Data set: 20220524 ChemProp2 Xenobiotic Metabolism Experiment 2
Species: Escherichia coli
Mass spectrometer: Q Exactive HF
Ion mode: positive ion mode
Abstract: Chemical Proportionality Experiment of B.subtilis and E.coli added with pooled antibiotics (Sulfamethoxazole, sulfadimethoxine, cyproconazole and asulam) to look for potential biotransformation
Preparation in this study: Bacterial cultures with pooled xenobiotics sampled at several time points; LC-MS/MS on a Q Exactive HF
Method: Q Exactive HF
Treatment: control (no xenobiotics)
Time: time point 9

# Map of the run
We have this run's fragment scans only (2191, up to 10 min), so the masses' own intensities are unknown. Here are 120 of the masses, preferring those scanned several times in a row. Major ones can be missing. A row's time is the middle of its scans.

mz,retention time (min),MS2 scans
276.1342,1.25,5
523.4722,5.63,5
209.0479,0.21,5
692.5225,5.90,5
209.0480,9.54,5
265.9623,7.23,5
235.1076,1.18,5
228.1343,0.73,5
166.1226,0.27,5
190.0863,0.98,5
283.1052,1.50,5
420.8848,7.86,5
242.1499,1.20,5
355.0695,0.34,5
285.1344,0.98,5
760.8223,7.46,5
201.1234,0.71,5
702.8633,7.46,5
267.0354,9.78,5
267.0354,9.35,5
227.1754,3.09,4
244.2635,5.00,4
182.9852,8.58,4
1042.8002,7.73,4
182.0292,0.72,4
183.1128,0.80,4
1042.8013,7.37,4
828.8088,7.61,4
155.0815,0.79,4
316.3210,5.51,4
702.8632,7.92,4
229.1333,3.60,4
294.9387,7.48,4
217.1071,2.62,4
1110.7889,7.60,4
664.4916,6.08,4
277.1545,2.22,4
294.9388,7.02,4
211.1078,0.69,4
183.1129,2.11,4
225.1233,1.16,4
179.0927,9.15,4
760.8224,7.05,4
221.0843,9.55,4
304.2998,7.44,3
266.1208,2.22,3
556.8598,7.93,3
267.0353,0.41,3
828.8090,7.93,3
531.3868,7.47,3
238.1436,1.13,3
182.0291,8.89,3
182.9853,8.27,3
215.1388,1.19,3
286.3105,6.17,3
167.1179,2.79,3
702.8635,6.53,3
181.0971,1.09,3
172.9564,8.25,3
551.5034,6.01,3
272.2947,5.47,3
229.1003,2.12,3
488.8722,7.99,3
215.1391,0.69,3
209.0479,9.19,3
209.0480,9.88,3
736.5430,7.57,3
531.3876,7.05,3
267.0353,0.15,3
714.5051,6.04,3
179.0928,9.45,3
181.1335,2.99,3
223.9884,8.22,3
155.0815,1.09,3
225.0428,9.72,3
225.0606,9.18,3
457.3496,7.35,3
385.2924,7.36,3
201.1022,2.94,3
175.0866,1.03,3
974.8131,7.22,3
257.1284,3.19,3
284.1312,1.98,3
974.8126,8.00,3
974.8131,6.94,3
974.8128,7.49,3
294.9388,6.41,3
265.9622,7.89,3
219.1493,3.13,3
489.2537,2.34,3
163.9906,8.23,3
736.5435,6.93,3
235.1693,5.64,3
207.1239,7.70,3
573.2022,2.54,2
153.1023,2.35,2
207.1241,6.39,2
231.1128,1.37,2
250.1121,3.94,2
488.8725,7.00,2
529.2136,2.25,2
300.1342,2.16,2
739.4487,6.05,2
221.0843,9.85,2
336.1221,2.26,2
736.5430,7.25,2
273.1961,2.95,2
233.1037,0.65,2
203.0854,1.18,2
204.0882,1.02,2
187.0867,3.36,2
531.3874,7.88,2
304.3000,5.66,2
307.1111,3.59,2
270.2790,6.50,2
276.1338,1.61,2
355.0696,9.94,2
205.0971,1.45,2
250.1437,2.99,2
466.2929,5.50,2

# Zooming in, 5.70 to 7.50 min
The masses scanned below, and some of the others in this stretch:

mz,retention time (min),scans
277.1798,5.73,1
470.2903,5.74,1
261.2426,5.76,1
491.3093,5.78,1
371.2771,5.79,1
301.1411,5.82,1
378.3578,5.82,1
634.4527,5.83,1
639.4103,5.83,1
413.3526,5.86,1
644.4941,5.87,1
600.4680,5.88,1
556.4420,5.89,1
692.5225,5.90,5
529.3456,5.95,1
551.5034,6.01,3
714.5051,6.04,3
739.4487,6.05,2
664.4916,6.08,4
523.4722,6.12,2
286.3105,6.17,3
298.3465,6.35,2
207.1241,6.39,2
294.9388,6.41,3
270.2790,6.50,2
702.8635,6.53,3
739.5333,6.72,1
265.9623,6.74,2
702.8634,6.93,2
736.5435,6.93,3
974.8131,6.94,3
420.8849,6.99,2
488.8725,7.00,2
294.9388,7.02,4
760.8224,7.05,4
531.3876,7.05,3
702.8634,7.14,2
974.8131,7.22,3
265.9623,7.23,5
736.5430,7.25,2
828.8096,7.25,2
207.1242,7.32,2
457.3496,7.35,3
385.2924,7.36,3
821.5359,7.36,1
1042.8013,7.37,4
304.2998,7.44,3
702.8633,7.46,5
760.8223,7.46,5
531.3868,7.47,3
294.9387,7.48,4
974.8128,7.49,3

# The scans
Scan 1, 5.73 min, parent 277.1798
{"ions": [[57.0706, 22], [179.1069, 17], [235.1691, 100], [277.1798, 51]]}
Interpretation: Tentatively (2,6-ditert-butyl-4-formylphenyl) acetate, CC(=O)Oc1c(C(C)(C)C)cc(C=O)cc1C(C)(C)C or a related isomer (C17H24O3, [M+H]+). Estimated probability 0.51.
Annotated peaks: m/z 57.0706 C4H9+; m/z 179.1069 C11H15O2+ (C6H10O lost); m/z 235.1691 C15H23O2+ (C2H2O lost); m/z 277.1798 C17H25O3+ (precursor)
Structure candidates for C17H24O3 [M+H]+, most likely first: (2,6-ditert-butyl-4-formylphenyl) acetate, CC(=O)Oc1c(C(C)(C)C)cc(C=O)cc1C(C)(C)C (31%); (2,4-ditert-butyl-6-formylphenyl) acetate, CC(=O)Oc1c(C=O)cc(C(C)(C)C)cc1C(C)(C)C (5%); (3,6-ditert-butyl-2-formylphenyl) acetate, CC(=O)Oc1c(C(C)(C)C)ccc(C(C)(C)C)c1C=O (3%); CC(=O)OC=C1C=C(C(C)(C)C)C(=O)C(C(C)(C)C)=C1 (3%); something else (58%)

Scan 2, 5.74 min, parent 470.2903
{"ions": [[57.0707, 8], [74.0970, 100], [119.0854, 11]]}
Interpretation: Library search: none. Ranked ion formulas (unconfirmed): C28H40NO5+, score 0.60. Top candidate: [M+H]+ of C28H39NO5. If C28H40NO5+: fragment formulas: 119.0854 C9H11+, 74.0970 C4H12N+, 57.0707 C4H9+.

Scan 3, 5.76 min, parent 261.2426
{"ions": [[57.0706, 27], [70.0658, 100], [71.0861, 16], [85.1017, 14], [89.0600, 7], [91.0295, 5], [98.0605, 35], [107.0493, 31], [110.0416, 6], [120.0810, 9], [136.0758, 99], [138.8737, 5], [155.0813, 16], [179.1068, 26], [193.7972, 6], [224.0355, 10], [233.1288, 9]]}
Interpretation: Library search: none. Formula: undetermined. Fragments with one fitting formula: 89.0600 C4H9O2+, 85.1017 C6H13+, 71.0861 C5H11+.

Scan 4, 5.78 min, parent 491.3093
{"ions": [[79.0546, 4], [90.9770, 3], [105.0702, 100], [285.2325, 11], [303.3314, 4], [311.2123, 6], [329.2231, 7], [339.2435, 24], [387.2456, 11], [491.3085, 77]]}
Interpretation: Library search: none. Ranked ion formulas (unconfirmed): C25H44N2NaO6+, score 0.09. Fragments with one fitting formula: 105.0702 C8H9+.

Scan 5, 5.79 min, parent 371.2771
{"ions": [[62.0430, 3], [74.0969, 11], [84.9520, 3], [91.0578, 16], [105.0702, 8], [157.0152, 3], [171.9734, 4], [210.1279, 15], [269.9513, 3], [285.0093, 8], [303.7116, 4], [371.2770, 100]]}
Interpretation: Reads as siloxane background ion. This scan alone may not settle the call. Estimated probability 0.93.

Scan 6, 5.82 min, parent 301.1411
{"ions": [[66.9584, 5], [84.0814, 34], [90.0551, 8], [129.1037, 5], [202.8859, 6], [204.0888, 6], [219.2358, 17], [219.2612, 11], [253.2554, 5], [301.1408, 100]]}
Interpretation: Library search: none. Formula: undetermined. Fragments with one fitting formula: 90.0551 C3H8NO2+, 84.0814 C5H10N+.

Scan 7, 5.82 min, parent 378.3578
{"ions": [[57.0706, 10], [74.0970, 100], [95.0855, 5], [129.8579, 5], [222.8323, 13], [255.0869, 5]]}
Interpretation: Best ion formula, uncertain: C21H48NO4+. Estimated probability 0.53.
Annotated peaks: m/z 57.0706 C4H9+; m/z 74.0970 C4H12N+; m/z 95.0855 C7H11+

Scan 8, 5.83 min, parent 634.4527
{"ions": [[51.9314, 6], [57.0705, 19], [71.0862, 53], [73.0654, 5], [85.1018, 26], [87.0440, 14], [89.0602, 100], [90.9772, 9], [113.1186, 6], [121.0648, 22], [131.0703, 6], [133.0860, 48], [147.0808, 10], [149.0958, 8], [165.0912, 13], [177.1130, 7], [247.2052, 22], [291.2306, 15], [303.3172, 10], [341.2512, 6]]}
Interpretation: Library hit: Nonoxynol-9; C33H60O10; [M+NH4]+; CCCCCCCCCc1ccc(OCCOCCOCCOCCOCCOCCOCCOCCOCCO)cc1. Belongs to Benzenoids / Phenol ethers.
Annotated peaks: m/z 57.0705 C4H9+ (piece *CCCC); m/z 71.0862 C5H11+ (piece *CCCCC); m/z 85.1018 C6H13+ (piece *CCCCCC); m/z 87.0440 C4H7O2+; m/z 89.0602 C4H9O2+ (piece *CCOCCO); m/z 121.0648 C8H9O+; m/z 131.0703 C6H11O3+; m/z 133.0860 C6H13O3+ (piece *CCOCCOCCO); m/z 147.0808 C10H11O+; m/z 149.0958 C10H13O+; m/z 165.0912 C10H13O2+; m/z 177.1130 C8H17O4+ (piece *CCOCCOCCOCCO); m/z 247.2052 C17H27O+ (piece *CCOc1ccc(CCCCCCCCC)cc1)

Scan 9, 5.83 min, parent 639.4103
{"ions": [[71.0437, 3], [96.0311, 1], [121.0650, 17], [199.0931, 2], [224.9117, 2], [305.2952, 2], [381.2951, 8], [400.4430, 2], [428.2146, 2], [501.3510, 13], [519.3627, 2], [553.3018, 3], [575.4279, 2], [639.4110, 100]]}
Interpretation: Elutes with scan 8, and together they fit one molecule, C33H60O10, as [M+NH4]+ there and [M+Na]+ here. So this ion is probably C33H60NaO10+.

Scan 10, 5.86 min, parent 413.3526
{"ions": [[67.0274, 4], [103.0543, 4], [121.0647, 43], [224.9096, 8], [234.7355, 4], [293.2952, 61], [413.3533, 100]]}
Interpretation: C27H45N2O+; most likely C27H44N2O as [M+H]+. No structure assigned. Estimated probability 0.73. Class: Phenols.
Annotated peaks: m/z 103.0543 C8H7+; m/z 121.0647 C8H9O+; m/z 293.2952 C19H37N2+; m/z 413.3533 C27H45N2O+ (precursor)

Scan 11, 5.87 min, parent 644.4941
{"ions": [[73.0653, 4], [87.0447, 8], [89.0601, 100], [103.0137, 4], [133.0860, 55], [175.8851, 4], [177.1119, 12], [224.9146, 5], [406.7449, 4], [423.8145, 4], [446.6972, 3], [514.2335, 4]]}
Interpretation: C32H70NO11+; most likely C32H66O11 as [M+NH4]+. No structure assigned. Estimated probability 0.87. Class: Organooxygen compounds.
Annotated peaks: m/z 87.0447 C4H7O2+; m/z 89.0601 C4H9O2+; m/z 133.0860 C6H13O3+; m/z 177.1119 C8H17O4+
Structure candidates for C32H66O11 [M+NH4]+, most likely first: CCCCCCCCCCCCOCCOCCOCCOCCOCCOCCOCCOCCOCCOCCO (37%); CC(C)CC(C)CC(CC(C)C)OCCOCCOCCOCCOCCOCCOCCOCCOCCOCCO (6%); CCCCCCCCCCC(C)OCCOCCOCCOCCOCCOCCOCCOCCOCCOCCO (in silico) (4%); something else (53%)

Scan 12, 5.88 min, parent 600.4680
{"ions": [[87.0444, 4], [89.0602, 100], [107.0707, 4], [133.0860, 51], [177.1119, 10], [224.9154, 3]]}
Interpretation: [M+NH4]+ of C30H62O10; probably Polidocanol, CCCCCCCCCCCCOCCOCCOCCOCCOCCOCCOCCOCCOCCO or a near isomer. Estimated probability 0.85. Class: Organooxygen compounds.
Annotated peaks: m/z 89.0602 C4H9O2+; m/z 133.0860 C6H13O3+; m/z 177.1119 C8H17O4+

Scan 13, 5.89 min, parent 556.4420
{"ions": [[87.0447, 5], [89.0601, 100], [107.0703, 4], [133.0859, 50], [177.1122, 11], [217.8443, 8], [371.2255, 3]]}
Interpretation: [M+NH4]+ of C28H58O9; probably Octaethylene glycol monododecyl ether, CCCCCCCCCCCCOCCOCCOCCOCCOCCOCCOCCOCCO or a near isomer. Estimated probability 0.73. Class: Organooxygen compounds.
Annotated peaks: m/z 87.0447 C4H7O2+; m/z 89.0601 C4H9O2+; m/z 133.0859 C6H13O3+; m/z 177.1122 C8H17O4+

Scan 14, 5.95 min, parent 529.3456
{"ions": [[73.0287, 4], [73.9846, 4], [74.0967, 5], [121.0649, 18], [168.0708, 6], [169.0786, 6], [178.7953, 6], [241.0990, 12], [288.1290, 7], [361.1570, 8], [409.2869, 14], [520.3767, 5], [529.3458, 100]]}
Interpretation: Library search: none. Formula: undetermined. Fragments with one fitting formula: 121.0649 C8H9O+, 74.0967 C4H12N+, 73.0287 C3H5O2+.

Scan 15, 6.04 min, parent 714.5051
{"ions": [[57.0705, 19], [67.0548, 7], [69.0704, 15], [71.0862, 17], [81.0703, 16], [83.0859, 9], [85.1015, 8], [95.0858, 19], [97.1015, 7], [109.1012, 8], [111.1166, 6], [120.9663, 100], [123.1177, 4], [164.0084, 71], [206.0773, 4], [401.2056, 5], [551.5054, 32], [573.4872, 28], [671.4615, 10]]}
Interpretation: The ion is C37H74NNaO8P+. Estimated probability 0.98. Class: Glycerophospholipids.
Annotated peaks: m/z 57.0705 C4H9+; m/z 67.0548 C5H7+; m/z 69.0704 C5H9+; m/z 71.0862 C5H11+; m/z 81.0703 C6H9+; m/z 83.0859 C6H11+; m/z 85.1015 C6H13+; m/z 95.0858 C7H11+; m/z 97.1015 C7H13+; m/z 109.1012 C8H13+; m/z 111.1166 C8H15+; m/z 123.1177 C9H15+; m/z 164.0084 C2H8NNaO4P+; m/z 401.2056 C18H35NaO6P+; m/z 551.5054 C35H67O4+; m/z 573.4872 C35H66NaO4+; m/z 671.4615 C35H69NaO8P+ (C2H5N lost)

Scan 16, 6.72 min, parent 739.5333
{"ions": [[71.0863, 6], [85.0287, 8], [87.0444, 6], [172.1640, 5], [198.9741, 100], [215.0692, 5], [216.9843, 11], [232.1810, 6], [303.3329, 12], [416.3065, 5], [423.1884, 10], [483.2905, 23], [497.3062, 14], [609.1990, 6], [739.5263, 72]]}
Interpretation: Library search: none. Formula: undetermined. Fragments with one fitting formula: 87.0444 C4H7O2+, 85.0287 C4H5O2+.

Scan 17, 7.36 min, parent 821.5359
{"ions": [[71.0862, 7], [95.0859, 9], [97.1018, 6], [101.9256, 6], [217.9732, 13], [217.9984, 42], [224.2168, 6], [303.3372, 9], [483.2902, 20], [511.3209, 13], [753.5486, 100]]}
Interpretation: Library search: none. Formula: undetermined. Fragments with one fitting formula: 97.1018 C7H13+, 95.0859 C7H11+, 71.0862 C5H11+.

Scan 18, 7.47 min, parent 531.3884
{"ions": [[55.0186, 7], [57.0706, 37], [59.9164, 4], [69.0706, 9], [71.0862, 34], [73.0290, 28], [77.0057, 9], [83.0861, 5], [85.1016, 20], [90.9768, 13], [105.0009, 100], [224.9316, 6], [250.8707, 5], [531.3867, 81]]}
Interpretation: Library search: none. Formula: undetermined. Fragments with one fitting formula: 85.1016 C6H13+, 73.0290 C3H5O2+, 71.0862 C5H11+.

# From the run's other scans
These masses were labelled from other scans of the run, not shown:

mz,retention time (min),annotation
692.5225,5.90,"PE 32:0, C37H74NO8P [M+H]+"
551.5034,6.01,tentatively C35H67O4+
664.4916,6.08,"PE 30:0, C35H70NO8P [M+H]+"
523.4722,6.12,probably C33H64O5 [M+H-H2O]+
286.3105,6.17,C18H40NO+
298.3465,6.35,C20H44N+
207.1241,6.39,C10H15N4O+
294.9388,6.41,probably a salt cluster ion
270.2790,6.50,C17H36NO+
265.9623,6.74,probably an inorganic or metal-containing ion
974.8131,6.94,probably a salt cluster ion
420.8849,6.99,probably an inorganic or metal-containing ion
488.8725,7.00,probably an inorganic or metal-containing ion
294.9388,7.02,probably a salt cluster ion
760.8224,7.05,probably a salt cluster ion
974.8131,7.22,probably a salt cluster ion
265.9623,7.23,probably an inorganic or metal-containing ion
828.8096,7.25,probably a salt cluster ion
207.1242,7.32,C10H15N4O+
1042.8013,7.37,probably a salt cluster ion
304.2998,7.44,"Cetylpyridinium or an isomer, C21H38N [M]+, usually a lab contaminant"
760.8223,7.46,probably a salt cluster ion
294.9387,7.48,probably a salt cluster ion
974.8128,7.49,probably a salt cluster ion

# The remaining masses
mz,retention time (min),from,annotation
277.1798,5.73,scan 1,"tentatively (2,6-ditert-butyl-4-formylphenyl) acetate or an isomer, C17H24O3 [M+H]+, usually a lab contaminant"
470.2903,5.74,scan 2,unassigned
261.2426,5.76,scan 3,unassigned
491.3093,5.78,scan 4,unassigned
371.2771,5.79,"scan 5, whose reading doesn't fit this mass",unassigned
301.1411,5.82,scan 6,unassigned
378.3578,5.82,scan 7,tentatively C21H48NO4+
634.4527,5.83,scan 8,"putatively Nonoxynol-9, C33H60O10 [M+NH4]+, usually a lab contaminant"
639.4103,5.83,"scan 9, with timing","probably [M+Na]+ of the molecule that gives 634.4527 (putatively Nonoxynol-9), usually a lab contaminant"
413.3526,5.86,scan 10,probably C27H44N2O [M+H]+
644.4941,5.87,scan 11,"probably C32H66O11 [M+NH4]+, in a PEG-type series, so probably a contaminant"
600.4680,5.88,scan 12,"likely Polidocanol or an isomer, C30H62O10 [M+NH4]+, usually a lab contaminant"
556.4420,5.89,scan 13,"likely Octaethylene glycol monododecyl ether or an isomer, C28H58O9 [M+NH4]+, usually a lab contaminant"
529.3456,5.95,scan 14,unassigned
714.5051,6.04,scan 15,C37H74NNaO8P+
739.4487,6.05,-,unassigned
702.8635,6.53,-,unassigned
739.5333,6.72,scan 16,unassigned
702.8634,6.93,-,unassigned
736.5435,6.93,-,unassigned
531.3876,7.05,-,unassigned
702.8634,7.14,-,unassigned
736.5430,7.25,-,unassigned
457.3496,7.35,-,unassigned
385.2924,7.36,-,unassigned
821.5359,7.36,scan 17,unassigned
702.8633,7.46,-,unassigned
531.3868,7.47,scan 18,unassigned

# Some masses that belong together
- At 5.83 min, 2 masses probably come from one molecule, putatively Nonoxynol-9 (C33H60O10), usually a lab contaminant: 634.4527 [M+NH4]+ and 639.4103 [M+Na]+.